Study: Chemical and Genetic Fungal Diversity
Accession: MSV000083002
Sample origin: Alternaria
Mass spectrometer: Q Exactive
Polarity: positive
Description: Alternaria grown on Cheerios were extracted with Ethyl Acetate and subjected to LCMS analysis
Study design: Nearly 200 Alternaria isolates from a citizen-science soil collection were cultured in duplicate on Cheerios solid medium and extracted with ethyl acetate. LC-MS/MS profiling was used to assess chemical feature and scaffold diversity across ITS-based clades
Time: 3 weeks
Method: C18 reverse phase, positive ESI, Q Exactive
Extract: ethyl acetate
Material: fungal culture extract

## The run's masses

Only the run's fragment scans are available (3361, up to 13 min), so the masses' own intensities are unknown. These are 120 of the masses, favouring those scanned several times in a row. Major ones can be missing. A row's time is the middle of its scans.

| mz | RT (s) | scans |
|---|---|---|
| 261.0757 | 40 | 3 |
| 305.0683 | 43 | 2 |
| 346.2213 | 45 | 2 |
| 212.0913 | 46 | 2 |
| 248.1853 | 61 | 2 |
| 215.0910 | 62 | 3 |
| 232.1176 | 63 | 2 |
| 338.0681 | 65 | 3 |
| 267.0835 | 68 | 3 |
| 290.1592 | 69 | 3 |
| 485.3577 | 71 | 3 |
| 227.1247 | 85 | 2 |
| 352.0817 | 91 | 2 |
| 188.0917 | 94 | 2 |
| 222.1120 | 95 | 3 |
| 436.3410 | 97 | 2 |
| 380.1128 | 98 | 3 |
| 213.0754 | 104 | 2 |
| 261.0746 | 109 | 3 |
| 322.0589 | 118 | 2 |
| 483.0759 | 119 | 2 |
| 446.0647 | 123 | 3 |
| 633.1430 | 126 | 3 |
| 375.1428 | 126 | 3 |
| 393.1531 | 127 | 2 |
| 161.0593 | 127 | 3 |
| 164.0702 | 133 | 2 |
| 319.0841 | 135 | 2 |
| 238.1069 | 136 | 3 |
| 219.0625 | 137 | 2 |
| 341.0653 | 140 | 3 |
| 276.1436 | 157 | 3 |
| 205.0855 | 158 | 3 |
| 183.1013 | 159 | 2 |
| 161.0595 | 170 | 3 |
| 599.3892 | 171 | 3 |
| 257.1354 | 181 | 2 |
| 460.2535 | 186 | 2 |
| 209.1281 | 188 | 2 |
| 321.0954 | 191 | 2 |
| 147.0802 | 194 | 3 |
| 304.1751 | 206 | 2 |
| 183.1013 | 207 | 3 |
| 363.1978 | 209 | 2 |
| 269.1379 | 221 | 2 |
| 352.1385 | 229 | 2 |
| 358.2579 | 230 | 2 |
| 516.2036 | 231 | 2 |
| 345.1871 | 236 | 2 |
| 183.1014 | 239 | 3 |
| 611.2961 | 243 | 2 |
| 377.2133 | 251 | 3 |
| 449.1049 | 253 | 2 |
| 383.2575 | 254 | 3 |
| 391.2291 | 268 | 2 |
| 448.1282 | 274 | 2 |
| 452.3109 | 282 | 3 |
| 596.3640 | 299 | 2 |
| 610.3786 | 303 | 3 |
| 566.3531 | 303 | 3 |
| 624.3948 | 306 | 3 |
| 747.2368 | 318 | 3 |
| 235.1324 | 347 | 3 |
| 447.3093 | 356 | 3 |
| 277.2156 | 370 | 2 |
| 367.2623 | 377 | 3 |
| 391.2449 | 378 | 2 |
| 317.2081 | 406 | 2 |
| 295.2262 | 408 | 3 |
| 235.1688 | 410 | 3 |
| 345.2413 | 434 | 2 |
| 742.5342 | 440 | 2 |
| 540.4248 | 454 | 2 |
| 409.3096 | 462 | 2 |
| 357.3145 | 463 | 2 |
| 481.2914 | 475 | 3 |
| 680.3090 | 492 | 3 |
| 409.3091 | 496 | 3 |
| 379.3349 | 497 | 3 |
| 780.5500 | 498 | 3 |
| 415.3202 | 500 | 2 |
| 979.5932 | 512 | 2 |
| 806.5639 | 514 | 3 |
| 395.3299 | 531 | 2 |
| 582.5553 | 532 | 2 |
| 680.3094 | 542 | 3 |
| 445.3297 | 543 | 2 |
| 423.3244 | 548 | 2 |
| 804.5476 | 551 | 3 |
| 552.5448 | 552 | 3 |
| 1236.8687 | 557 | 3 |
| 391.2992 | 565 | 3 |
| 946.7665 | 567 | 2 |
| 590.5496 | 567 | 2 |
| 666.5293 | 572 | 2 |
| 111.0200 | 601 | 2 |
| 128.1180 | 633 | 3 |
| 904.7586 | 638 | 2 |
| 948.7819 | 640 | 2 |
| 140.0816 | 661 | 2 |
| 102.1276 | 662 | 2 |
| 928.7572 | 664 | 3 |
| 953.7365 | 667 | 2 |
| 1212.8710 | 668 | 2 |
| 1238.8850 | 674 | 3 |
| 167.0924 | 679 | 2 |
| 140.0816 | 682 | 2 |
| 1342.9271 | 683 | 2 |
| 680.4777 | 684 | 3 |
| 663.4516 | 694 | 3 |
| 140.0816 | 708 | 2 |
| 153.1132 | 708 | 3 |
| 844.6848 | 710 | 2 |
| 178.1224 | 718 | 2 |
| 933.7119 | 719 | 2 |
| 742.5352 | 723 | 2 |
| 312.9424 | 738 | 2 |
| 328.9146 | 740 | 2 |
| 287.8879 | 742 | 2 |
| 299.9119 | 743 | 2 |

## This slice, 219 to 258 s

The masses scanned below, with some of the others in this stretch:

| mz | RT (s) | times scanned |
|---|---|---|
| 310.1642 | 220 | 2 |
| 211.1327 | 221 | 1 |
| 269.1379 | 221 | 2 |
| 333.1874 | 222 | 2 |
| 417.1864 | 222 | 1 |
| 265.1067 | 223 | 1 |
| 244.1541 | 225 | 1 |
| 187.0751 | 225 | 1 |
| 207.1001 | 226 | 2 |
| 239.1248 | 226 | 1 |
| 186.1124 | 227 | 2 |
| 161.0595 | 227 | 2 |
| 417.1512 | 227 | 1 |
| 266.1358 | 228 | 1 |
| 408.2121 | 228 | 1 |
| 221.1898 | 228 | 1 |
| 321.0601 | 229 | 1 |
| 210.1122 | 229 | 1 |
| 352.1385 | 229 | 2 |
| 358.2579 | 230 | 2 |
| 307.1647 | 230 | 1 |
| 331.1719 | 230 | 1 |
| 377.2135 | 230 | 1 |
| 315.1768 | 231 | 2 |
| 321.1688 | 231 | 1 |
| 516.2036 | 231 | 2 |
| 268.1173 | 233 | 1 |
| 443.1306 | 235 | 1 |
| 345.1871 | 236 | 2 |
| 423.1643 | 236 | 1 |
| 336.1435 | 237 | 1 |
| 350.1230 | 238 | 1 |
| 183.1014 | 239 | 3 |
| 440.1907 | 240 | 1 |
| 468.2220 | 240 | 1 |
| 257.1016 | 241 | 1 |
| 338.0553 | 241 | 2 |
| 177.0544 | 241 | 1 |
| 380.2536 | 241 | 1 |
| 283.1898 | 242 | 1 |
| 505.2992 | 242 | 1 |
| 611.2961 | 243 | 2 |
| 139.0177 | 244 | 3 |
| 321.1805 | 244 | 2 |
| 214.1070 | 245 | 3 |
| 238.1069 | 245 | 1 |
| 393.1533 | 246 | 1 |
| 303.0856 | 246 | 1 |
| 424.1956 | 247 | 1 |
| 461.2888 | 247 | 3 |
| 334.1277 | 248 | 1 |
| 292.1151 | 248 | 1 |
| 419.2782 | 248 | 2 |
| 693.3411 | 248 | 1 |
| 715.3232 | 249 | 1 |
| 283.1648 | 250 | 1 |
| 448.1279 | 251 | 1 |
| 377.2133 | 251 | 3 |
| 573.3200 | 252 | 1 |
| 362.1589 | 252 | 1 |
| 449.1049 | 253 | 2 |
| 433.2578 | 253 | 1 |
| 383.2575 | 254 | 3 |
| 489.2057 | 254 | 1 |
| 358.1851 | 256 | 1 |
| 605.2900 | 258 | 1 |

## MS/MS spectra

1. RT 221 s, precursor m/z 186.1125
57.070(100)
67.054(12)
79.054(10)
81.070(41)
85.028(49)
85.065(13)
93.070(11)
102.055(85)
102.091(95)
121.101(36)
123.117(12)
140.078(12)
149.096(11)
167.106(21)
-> C9H16NO3+; most likely C9H15NO3 as [M+H]+. No structure assigned.
Possible structures for C9H15NO3 [M+H]+ (probability): CC(=O)CC(=O)NC(=O)CC(C)C (in silico) 0.07; 2-methyl-N-(3-oxobutanoyl)butanamide, CCC(C)C(=O)NC(=O)CC(C)=O 0.06; N-(3-oxobutanoyl)pentanamide, CCCCC(=O)NC(=O)CC(C)=O 0.04; not listed 0.83
Peaks: 57.070: C4H9+; 67.054: C5H7+; 79.054: C6H7+; 81.070: C6H9+; 85.028: C4H5O2+; 85.065: C5H9O+; 93.070: C7H9+; 102.055: C4H8NO2+; 102.091: C5H12NO+

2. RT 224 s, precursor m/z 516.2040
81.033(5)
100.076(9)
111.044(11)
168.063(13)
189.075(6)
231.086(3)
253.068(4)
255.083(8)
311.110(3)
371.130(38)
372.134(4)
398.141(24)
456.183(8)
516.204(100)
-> Precursor loses C2H4O2 to 456.183. By mass alone: 111.044 C6H7O2+, 100.076 C5H10NO+, 81.033 C5H5O+. Formula candidates: C27H34NO7S+, score 0.38.

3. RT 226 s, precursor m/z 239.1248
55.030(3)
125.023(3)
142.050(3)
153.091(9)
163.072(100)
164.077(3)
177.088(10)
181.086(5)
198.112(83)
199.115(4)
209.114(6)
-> The ion is C11H20NaO4+. Another ion of the same compound would help confirm this.
Peaks: 153.091: C9H13O2+; 163.072: C8H12NaO2+; 177.088: C9H14NaO2+; 209.114: C10H18NaO3+

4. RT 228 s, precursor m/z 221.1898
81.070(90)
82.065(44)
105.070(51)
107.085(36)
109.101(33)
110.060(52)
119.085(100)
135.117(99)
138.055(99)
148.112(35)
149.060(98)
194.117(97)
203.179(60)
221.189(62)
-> The ion is C15H25O+.
Peaks: 81.070: C6H9+; 105.070: C8H9+; 107.085: C8H11+; 109.101: C8H13+; 119.085: C9H11+; 135.117: C10H15+; 203.179: C15H23+; 221.189: C15H25O+ (precursor)

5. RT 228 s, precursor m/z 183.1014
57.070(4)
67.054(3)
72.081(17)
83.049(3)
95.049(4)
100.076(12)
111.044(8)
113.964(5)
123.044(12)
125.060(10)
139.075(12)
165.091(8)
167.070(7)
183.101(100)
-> The ion is C10H15O3+.
Peaks: 57.070: C4H9+; 67.054: C5H7+; 83.049: C5H7O+; 95.049: C6H7O+; 111.044: C6H7O2+; 123.044: C7H7O2+; 125.060: C7H9O2+; 139.075: C8H11O2+; 165.091: C10H13O2+; 167.070: C9H11O3+; 183.101: C10H15O3+ (precursor)

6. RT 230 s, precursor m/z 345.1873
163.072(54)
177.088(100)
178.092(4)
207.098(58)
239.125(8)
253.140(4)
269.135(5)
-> Tentative composition C15H30NaO7+. Another ion of the same compound would help confirm this.
Peaks: 239.125: C11H20NaO4+; 269.135: C12H22NaO5+

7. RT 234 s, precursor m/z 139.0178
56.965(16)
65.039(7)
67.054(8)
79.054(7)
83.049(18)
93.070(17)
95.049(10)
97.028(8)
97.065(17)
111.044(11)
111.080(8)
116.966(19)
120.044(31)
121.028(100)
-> Reads as calcium adduct ion (CaC4H7N2O+). A better scan would help confirm this.

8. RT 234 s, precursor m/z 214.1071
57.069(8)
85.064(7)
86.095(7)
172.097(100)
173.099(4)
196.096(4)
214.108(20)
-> C10H16NO4+; most likely C10H15NO4 as [M+H]+. No structure assigned.
Peaks: 57.069: C4H9+; 172.097: C8H14NO3+; 196.096: C10H14NO3+; 214.108: C10H16NO4+ (precursor)

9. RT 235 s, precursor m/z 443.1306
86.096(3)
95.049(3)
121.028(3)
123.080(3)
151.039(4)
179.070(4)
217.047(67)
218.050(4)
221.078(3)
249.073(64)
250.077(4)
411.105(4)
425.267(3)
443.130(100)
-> C21H24NaO9+; most likely C21H24O9 as [M+Na]+. No structure assigned.
Peaks: 95.049: C6H7O+; 121.028: C7H5O2+; 151.039: C8H7O3+; 179.070: C10H11O3+; 217.047: C10H10NaO4+; 221.078: C10H14NaO4+; 249.073: C11H14NaO5+; 411.105: C20H20NaO8+; 443.130: C21H24NaO9+ (precursor)

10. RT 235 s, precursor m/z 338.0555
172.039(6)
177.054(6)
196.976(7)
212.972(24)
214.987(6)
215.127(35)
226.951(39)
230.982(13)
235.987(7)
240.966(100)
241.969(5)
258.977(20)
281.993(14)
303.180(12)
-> Likely inorganic or metal-containing ion.

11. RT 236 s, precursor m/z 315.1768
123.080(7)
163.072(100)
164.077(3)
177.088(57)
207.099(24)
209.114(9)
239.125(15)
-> The ion is C12H23N6O4+. Another ion of the same compound would help confirm this.
Peaks: 123.080: C8H11O+; 163.072: C6H7N6+; 209.114: C8H13N6O+; 239.125: C9H15N6O2+

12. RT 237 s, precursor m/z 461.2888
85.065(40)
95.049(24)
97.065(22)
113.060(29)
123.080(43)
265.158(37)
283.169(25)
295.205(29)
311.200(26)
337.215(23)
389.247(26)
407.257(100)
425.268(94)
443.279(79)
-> C27H41O6+; most likely C27H40O6 as [M+H]+. No structure assigned.
Peaks: 85.065: C5H9O+; 95.049: C6H7O+; 97.065: C6H9O+; 113.060: C6H9O2+; 123.080: C8H11O+; 283.169: C19H23O2+; 295.205: C21H27O+; 311.200: C21H27O2+; 389.247: C27H33O2+; 407.257: C27H35O3+; 425.268: C27H37O4+; 443.279: C27H39O5+

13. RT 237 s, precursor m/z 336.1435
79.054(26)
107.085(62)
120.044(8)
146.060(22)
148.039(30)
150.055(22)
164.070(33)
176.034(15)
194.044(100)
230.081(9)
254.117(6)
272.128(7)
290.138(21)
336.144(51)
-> C17H22NO6+; most likely C17H21NO6 as [M+H]+. No structure assigned. Class: Carboxylic acids and derivatives.
Peaks: 79.054: C6H7+; 107.085: C8H11+; 120.044: C7H6NO+; 146.060: C9H8NO+; 148.039: C8H6NO2+; 150.055: C8H8NO2+; 164.070: C9H10NO2+; 176.034: C9H6NO3+; 194.044: C9H8NO4+; 230.081: C13H12NO3+; 254.117: C16H16NO2+; 272.128: C16H18NO3+; 290.138: C16H20NO4+; 336.144: C17H22NO6+ (precursor)

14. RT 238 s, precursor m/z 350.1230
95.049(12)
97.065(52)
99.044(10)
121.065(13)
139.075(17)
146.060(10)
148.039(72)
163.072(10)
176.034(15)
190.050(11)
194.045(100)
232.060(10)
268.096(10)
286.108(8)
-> C17H20NO7+; most likely C17H19NO7 as [M+H]+. No structure assigned.
Peaks: 95.049: C6H7O+; 97.065: C6H9O+; 99.044: C5H7O2+; 121.065: C8H9O+; 139.075: C8H11O2+; 146.060: C9H8NO+; 148.039: C8H6NO2+; 176.034: C9H6NO3+; 190.050: C10H8NO3+; 194.045: C9H8NO4+; 232.060: C12H10NO4+; 268.096: C16H14NO3+

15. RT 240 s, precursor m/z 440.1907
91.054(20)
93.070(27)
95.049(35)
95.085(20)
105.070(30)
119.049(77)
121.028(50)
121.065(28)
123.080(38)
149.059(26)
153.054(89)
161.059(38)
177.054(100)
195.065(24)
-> C21H30NO9+; most likely C21H26O9 as [M+NH4]+. No structure assigned.
Peaks: 91.054: C7H7+; 93.070: C7H9+; 95.049: C6H7O+; 95.085: C7H11+; 105.070: C8H9+; 119.049: C8H7O+; 121.028: C7H5O2+; 121.065: C8H9O+; 123.080: C8H11O+; 149.059: C9H9O2+; 153.054: C8H9O3+; 161.059: C10H9O2+; 177.054: C10H9O3+; 195.065: C10H11O4+

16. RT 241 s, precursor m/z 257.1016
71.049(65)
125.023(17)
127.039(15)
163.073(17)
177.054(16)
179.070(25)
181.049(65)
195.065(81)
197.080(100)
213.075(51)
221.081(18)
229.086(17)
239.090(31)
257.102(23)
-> C12H17O6+; most likely C12H16O6 as [M+H]+. No structure assigned.
Possible structures for C12H16O6 [M+H]+ (probability): CC(O)Cc1cc2c(c(=O)o1)C(O)C(O)C(C)O2 0.38; 3-butanoyl-6-(1,2-dihydroxypropyl)-4-hydroxypyran-2-one, CCCC(=O)c1c(O)cc(C(O)C(C)O)oc1=O 0.04; not listed 0.58
Peaks: 71.049: C4H7O+; 125.023: C6H5O3+; 127.039: C6H7O3+; 177.054: C10H9O3+; 179.070: C10H11O3+; 181.049: C9H9O4+; 195.065: C10H11O4+; 197.080: C10H13O4+; 213.075: C10H13O5+; 221.081: C12H13O4+; 239.090: C12H15O5+; 257.102: C12H17O6+ (precursor)

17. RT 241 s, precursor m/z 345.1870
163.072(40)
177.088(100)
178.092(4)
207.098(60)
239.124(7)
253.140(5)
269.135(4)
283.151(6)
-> Tentative composition C13H25N6O5+. Another ion of the same compound would help confirm this.
Peaks: 163.072: C6H7N6+; 177.088: C7H9N6+; 239.124: C9H15N6O2+; 253.140: C10H17N6O2+; 283.151: C11H19N6O3+

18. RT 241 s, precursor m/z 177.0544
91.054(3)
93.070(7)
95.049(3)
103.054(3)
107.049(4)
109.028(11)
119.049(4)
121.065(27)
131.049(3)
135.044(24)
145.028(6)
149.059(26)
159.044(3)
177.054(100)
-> The ion is C10H9O3+.
Peaks: 91.054: C7H7+; 93.070: C7H9+; 95.049: C6H7O+; 103.054: C8H7+; 107.049: C7H7O+; 109.028: C6H5O2+; 119.049: C8H7O+; 121.065: C8H9O+; 131.049: C9H7O+; 135.044: C8H7O2+; 145.028: C9H5O2+; 149.059: C9H9O2+; 159.044: C10H7O2+; 177.054: C10H9O3+ (precursor)

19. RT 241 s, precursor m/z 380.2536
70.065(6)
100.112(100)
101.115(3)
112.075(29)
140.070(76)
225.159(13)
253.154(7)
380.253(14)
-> The ion is C20H34N3O4+.
Peaks: 70.065: C4H8N+; 100.112: C6H14N+; 112.075: C6H10NO+; 140.070: C7H10NO2+; 225.159: C12H21N2O2+; 253.154: C13H21N2O3+; 380.253: C20H34N3O4+ (precursor)

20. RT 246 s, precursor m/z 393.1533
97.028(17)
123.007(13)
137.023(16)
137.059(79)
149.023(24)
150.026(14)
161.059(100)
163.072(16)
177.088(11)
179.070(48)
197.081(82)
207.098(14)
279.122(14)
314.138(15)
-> The ion is C20H25O8+.
Peaks: 97.028: C5H5O2+; 137.023: C7H5O3+; 137.059: C8H9O2+; 149.023: C8H5O3+; 161.059: C10H9O2+; 179.070: C10H11O3+; 197.081: C10H13O4+; 279.122: C15H19O5+

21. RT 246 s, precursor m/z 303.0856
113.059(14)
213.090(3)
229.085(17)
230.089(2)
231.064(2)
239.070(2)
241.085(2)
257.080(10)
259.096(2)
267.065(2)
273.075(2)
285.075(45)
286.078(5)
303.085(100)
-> C16H15O6+; most likely C16H14O6 as [M+H]+. No structure assigned.
Peaks: 113.059: C6H9O2+; 213.090: C14H13O2+; 229.085: C14H13O3+; 231.064: C13H11O4+; 241.085: C15H13O3+; 257.080: C15H13O4+; 259.096: C15H15O4+; 267.065: C16H11O4+; 273.075: C15H13O5+; 285.075: C16H13O5+; 303.085: C16H15O6+ (precursor)

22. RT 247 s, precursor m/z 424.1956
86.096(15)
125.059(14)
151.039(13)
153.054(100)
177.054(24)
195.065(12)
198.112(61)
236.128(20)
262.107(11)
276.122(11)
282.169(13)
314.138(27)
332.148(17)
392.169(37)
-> The ion is C21H30NO8+.
Peaks: 86.096: C5H12N+; 125.059: C7H9O2+; 151.039: C8H7O3+; 153.054: C8H9O3+; 177.054: C10H9O3+; 195.065: C10H11O4+; 198.112: C10H16NO3+; 236.128: C13H18NO3+; 262.107: C14H16NO4+; 276.122: C15H18NO4+; 282.169: C15H24NO4+; 314.138: C18H20NO4+; 332.148: C18H22NO5+; 392.169: C20H26NO7+

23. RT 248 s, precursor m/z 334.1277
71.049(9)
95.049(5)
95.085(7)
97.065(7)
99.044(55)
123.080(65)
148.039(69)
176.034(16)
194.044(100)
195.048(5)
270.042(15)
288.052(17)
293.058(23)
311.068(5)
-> The ion is C17H20NO6+.
Peaks: 71.049: C4H7O+; 95.049: C6H7O+; 95.085: C7H11+; 97.065: C6H9O+; 99.044: C5H7O2+; 123.080: C8H11O+; 148.039: C8H6NO2+; 176.034: C9H6NO3+; 194.044: C9H8NO4+

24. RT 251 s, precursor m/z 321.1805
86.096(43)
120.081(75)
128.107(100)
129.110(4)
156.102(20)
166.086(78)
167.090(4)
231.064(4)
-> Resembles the [M+H]+ spectrum of Valylphenylalanine (CC(C)C(N)C(=O)NC(Cc1ccccc1)C(=O)O, m/z 265.1547); the precursor differs by +C3H4O. Formula C17H24N2O4, [M+H]+. The formula is firmer than the structure.
Peaks: 120.081: C8H10N+; 128.107: C7H14NO+; 166.086: C9H12NO2+

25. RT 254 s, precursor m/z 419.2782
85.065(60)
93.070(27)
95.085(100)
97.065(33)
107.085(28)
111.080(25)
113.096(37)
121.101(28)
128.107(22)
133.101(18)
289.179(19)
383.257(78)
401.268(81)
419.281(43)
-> Precursor ion composition C25H39O5+; no structure assigned.
Peaks: 85.065: C5H9O+; 93.070: C7H9+; 95.085: C7H11+; 97.065: C6H9O+; 107.085: C8H11+; 111.080: C7H11O+; 113.096: C7H13O+; 121.101: C9H13+; 133.101: C10H13+; 289.179: C18H25O3+; 383.257: C25H35O3+; 401.268: C25H37O4+; 419.281: C25H39O5+ (precursor)

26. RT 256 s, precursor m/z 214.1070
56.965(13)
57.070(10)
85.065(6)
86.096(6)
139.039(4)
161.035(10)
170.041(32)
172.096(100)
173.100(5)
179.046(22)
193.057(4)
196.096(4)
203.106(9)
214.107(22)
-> C10H16NO4+; most likely C10H15NO4 as [M+H]+. No structure assigned.
Peaks: 57.070: C4H9+; 85.065: C5H9O+; 86.096: C5H12N+; 139.039: C7H7O3+; 172.096: C8H14NO3+; 196.096: C10H14NO3+; 214.107: C10H16NO4+ (precursor)

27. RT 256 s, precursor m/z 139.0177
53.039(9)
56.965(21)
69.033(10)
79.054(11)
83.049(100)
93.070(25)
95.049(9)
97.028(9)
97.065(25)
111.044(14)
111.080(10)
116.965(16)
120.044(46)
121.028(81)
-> Reads as calcium adduct ion (CaC4H7N2O+). A better scan would help confirm this.

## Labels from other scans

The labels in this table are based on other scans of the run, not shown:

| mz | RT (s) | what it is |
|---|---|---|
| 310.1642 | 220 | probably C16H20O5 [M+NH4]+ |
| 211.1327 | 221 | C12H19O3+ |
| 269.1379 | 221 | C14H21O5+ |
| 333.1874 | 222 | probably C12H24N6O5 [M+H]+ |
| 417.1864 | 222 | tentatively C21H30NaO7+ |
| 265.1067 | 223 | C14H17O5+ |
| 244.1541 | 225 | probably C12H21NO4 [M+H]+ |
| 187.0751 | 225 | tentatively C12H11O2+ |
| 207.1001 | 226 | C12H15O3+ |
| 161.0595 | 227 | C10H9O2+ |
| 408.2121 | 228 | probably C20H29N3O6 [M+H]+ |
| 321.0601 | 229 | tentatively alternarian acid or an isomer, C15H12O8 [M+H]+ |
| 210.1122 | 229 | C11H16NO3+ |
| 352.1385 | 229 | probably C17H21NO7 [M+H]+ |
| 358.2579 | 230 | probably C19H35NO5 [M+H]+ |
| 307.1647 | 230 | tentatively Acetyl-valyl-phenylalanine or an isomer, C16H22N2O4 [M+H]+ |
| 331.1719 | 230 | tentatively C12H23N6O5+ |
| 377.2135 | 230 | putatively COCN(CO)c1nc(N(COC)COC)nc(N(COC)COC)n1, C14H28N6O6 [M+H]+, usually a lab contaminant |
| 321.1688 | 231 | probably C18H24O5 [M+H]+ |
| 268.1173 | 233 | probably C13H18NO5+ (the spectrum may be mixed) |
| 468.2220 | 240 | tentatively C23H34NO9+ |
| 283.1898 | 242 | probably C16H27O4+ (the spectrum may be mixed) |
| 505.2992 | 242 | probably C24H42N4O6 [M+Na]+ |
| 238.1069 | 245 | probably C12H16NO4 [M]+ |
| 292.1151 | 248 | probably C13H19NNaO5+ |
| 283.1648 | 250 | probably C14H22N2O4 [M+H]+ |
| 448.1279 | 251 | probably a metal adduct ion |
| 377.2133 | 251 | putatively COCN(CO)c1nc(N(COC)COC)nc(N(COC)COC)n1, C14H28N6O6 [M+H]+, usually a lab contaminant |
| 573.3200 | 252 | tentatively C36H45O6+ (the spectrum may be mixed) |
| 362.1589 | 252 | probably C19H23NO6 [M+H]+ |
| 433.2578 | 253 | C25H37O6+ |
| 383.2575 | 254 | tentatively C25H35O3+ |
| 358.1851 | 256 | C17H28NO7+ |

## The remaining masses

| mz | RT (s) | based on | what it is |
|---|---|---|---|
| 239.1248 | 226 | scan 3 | probably C11H20NaO4+ |
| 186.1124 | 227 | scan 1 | probably C9H15NO3 [M+H]+ |
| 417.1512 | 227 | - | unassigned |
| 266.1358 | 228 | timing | probably [M+Na]+ of the molecule that gives 244.1541 (C12H21NO4) |
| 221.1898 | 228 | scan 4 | C15H25O+ |
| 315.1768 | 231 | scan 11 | probably C12H23N6O4+ |
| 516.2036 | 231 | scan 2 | unassigned |
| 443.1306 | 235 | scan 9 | probably C21H24O9 [M+Na]+ |
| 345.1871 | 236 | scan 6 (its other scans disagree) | tentatively C15H30NaO7+ |
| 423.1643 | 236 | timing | probably [M+H]+ of the molecule that gives 440.1907 (C21H26O9) |
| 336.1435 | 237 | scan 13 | probably C17H21NO6 [M+H]+ |
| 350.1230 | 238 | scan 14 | probably C17H19NO7 [M+H]+ |
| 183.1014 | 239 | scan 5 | C10H15O3+ |
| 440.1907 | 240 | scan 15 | probably C21H26O9 [M+NH4]+ |
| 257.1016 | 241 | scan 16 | probably C12H16O6 [M+H]+ |
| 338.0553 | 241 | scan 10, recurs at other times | probably an inorganic or metal-containing ion (perhaps background, or a peak's tail) |
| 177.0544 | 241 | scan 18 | C10H9O3+ |
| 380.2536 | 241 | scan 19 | C20H34N3O4+ |
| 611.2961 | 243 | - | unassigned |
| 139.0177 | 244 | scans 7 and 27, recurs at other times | probably a calcium adduct ion (perhaps background, or a peak's tail) |
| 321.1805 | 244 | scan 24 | probably C17H24N2O4 [M+H]+ |
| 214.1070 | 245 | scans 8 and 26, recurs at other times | probably C10H15NO4 [M+H]+ (perhaps background, or a peak's tail) |
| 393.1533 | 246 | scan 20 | C20H25O8+ |
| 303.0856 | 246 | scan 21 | probably C16H14O6 [M+H]+ |
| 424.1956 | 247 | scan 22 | C21H30NO8+ |
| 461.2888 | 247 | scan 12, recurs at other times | probably C27H40O6 [M+H]+ (perhaps background, or a peak's tail) |
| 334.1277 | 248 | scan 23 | C17H20NO6+ |
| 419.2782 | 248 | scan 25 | C25H39O5+ |
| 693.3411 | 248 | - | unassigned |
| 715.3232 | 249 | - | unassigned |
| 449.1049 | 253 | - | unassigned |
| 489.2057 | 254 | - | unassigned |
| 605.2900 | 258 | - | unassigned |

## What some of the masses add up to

- At 225 s, 2 masses probably come from one molecule, C12H21NO4: 244.1541 [M+H]+ and 266.1358 [M+Na]+.
- At 240 s, 2 masses probably come from one molecule, C21H26O9: 440.1907 [M+NH4]+ and 423.1643 [M+H]+.